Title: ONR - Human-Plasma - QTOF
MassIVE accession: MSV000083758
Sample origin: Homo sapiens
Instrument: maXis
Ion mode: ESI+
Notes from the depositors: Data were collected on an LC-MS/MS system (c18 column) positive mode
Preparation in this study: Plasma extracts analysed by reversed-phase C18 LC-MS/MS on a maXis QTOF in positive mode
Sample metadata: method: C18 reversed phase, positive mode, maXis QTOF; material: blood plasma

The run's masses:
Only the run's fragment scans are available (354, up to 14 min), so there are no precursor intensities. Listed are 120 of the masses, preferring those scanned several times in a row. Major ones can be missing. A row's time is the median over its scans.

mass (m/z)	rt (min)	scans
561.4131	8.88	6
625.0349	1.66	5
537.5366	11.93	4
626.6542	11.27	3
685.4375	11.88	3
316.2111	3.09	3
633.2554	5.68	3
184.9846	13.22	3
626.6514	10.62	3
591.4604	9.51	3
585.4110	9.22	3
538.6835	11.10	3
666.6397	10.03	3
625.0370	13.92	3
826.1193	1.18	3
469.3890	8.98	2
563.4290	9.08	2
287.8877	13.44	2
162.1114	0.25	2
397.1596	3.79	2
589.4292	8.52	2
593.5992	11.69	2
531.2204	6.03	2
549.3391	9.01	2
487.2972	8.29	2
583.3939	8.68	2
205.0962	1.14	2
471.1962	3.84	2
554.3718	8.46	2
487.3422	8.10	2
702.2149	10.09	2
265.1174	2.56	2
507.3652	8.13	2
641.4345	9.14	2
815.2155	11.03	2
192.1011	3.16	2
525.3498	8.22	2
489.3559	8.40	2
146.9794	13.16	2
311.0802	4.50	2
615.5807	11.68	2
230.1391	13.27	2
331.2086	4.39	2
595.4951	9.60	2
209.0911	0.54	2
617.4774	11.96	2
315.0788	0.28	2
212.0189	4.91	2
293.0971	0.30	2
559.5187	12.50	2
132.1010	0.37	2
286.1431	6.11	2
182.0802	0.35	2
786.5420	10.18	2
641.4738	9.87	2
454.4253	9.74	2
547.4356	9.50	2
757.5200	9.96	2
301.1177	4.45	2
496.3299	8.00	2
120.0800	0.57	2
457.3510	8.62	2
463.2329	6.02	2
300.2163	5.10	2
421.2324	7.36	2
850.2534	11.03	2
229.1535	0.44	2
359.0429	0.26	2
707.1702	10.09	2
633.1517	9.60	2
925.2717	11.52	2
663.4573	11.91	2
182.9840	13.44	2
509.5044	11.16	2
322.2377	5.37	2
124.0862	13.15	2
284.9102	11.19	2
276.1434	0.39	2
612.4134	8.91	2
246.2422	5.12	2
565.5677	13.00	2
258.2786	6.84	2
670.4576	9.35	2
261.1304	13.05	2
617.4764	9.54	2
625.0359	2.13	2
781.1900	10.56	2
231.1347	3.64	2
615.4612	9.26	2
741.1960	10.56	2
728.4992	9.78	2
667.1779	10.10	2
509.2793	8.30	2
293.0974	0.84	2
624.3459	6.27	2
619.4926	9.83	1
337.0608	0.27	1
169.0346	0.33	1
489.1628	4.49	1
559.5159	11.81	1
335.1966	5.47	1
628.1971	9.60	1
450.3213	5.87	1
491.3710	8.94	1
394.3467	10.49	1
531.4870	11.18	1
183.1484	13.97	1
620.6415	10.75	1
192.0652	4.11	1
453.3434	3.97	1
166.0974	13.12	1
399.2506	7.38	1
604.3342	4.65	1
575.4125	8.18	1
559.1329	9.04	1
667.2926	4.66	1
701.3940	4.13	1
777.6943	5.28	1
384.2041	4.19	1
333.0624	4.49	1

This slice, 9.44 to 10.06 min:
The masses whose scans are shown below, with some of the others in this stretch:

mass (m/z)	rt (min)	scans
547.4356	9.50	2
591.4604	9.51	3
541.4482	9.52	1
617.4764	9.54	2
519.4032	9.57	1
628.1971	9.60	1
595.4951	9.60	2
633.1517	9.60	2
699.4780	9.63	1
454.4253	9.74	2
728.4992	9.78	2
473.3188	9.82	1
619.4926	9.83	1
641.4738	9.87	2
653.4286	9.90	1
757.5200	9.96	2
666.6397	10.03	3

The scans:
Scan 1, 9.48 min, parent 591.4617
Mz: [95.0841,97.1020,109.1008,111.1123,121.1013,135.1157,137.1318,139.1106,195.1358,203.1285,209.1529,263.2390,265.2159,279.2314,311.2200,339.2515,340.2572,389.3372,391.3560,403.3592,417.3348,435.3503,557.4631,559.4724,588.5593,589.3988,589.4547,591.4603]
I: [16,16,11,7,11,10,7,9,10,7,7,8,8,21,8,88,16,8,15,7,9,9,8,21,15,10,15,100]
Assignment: Best ion formula, uncertain: C36H63O6+. This scan alone may not settle the call.
Peaks: 95.0841 = C7H11+ | 97.1020 = C7H13+ | 109.1008 = C8H13+ | 121.1013 = C9H13+ | 135.1157 = C10H15+ | 137.1318 = C10H17+ | 139.1106 = C9H15O+ | 195.1358 = C12H19O2+ | 209.1529 = C13H21O2+ | 265.2159 = C17H29O2+ | 279.2314 = C18H31O2+ | 311.2200 = C18H31O4+ | 339.2515 = C20H35O4+ | 389.3372 = C26H45O2+ | 391.3560 = C26H47O2+ | 417.3348 = C27H45O3+

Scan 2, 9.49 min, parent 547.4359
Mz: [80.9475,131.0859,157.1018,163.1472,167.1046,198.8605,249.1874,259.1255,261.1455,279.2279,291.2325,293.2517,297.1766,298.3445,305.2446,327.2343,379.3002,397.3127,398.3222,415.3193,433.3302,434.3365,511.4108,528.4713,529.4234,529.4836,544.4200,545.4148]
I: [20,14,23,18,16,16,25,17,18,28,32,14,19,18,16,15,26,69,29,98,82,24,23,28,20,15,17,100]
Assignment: Best ion formula, uncertain: C34H59O5+. This scan alone may not settle the call.

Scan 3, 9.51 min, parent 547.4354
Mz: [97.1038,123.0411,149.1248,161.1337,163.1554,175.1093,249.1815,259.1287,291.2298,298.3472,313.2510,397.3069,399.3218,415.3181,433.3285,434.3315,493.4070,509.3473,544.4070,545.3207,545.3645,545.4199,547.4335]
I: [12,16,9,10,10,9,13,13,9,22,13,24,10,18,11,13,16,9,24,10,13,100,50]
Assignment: Best ion formula, uncertain: C34H59O5+. This scan alone may not settle the call.

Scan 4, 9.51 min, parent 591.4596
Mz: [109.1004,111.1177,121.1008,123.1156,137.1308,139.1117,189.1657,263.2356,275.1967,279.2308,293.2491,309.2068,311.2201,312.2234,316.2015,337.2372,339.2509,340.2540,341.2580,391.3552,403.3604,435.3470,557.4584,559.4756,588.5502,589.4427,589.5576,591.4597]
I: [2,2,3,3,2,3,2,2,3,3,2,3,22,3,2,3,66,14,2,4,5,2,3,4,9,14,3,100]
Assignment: Best ion formula, uncertain: C36H63O6+. This scan alone may not settle the call.
Peaks: 123.1156 = C9H15+ | 139.1117 = C9H15O+ | 275.1967 = C18H27O2+ | 279.2308 = C18H31O2+ | 309.2068 = C18H29O4+ | 311.2201 = C18H31O4+ | 337.2372 = C20H33O4+ | 339.2509 = C20H35O4+ | 391.3552 = C26H47O2+ | 591.4597 = precursor

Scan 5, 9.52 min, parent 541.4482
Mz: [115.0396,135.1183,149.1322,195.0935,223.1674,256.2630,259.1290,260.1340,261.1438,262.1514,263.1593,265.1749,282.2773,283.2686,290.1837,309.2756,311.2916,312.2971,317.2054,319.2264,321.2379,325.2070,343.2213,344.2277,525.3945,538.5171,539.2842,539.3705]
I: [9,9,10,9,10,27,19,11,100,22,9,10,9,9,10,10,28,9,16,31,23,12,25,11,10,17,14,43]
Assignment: Fragments with one fitting formula: 149.1322 C11H17+.

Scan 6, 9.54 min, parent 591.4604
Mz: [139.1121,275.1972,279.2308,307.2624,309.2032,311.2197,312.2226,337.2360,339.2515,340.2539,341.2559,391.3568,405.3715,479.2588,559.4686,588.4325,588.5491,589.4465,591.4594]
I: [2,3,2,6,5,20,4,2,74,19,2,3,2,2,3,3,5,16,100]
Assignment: Best ion formula, uncertain: C36H63O6+. This scan alone may not settle the call.
Peaks: 275.1972 = C18H27O2+ | 307.2624 = C20H35O2+ | 309.2032 = C18H29O4+ | 311.2197 = C18H31O4+ | 339.2515 = C20H35O4+ | 591.4594 = precursor

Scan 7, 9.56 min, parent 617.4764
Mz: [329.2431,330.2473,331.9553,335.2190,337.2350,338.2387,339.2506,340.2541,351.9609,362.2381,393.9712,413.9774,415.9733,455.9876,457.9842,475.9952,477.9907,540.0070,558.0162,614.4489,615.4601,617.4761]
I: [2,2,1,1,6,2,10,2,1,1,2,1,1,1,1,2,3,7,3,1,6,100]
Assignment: Best ion formula, uncertain: C36H66NaO6+.

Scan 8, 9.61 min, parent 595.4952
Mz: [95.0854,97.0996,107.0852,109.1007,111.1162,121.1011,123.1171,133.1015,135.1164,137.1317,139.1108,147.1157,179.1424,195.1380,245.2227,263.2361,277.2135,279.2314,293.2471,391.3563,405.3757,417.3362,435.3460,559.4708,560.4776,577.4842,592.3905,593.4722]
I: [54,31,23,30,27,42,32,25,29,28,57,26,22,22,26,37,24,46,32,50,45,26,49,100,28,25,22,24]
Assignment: Ion C36H67O6+, likely [M+H]+ of C36H66O6; structure open.
Peaks: 95.0854 = C7H11+ | 97.0996 = C7H13+ | 107.0852 = C8H11+ | 109.1007 = C8H13+ | 111.1162 = C8H15+ | 121.1011 = C9H13+ | 123.1171 = C9H15+ | 133.1015 = C10H13+ | 135.1164 = C10H15+ | 137.1317 = C10H17+ | 139.1108 = C9H15O+ | 147.1157 = C11H15+ | 179.1424 = C12H19O+ | 195.1380 = C12H19O2+ | 245.2227 = C18H29+ | 263.2361 = C18H31O+ | 277.2135 = C18H29O2+ | 279.2314 = C18H31O2+ | 293.2471 = C19H33O2+ | 391.3563 = C26H47O2+ | 435.3460 = C27H47O4+ | 559.4708 = C36H63O4+ | 577.4842 = C36H65O5+

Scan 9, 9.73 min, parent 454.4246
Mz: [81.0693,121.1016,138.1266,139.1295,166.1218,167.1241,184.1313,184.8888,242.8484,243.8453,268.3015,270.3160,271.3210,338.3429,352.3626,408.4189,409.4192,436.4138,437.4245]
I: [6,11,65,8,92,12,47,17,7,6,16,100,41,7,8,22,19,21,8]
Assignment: Tentatively 10-(octadecylamino)-10-oxodecanoic acid, CCCCCCCCCCCCCCCCCCNC(=O)CCCCCCCCC(=O)O or a related isomer (C28H55NO3, [M+H]+). Class: Fatty Acyls.
Peaks: 81.0693 = C6H9+ | 121.1016 = C9H13+ | 138.1266 = C9H16N+ | 166.1218 = C10H16NO+ | 184.1313 = C10H18NO2+ | 270.3160 = C18H40N+ | 408.4189 = C27H54NO+ | 436.4138 = C28H54NO2+

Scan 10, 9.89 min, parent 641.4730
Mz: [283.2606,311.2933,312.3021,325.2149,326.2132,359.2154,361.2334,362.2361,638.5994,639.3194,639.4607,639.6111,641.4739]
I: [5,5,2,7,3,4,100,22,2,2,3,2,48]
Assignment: Formula candidates: C35H65N2O8+ 0.09.

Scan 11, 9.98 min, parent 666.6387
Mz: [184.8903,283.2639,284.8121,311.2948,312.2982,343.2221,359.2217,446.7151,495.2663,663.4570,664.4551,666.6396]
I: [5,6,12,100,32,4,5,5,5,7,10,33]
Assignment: Best ion formula, uncertain: C42H84NO4+.
Peaks: 283.2639 = C18H35O2+ | 311.2948 = C20H39O2+ | 666.6396 = precursor

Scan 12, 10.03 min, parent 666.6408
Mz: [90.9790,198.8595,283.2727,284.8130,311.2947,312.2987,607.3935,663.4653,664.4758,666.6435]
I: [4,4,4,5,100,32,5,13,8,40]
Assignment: Likely siloxane background ion. This scan alone may not settle the call.

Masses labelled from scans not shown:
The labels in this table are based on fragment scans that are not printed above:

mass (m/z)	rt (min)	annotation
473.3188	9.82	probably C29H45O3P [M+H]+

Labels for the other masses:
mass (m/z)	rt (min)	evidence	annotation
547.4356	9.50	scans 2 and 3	tentatively C34H59O5+
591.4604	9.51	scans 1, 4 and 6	tentatively C36H63O6+
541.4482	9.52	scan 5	unassigned
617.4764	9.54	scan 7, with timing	probably [M+Na]+ of the molecule that gives 595.4951 (C36H66O6)
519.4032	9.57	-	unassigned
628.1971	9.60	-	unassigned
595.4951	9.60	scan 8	probably C36H66O6 [M+H]+
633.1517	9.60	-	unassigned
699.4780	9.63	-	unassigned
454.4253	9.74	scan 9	tentatively 10-(octadecylamino)-10-oxodecanoic acid or an isomer, C28H55NO3 [M+H]+, usually a lab contaminant
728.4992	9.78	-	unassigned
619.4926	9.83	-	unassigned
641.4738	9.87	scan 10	unassigned
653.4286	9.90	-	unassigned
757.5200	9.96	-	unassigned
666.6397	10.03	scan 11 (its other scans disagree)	tentatively C42H84NO4+

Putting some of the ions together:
- At 9.60 min, 2 masses probably come from one molecule, C36H66O6: 595.4951 [M+H]+ and 617.4764 [M+Na]+.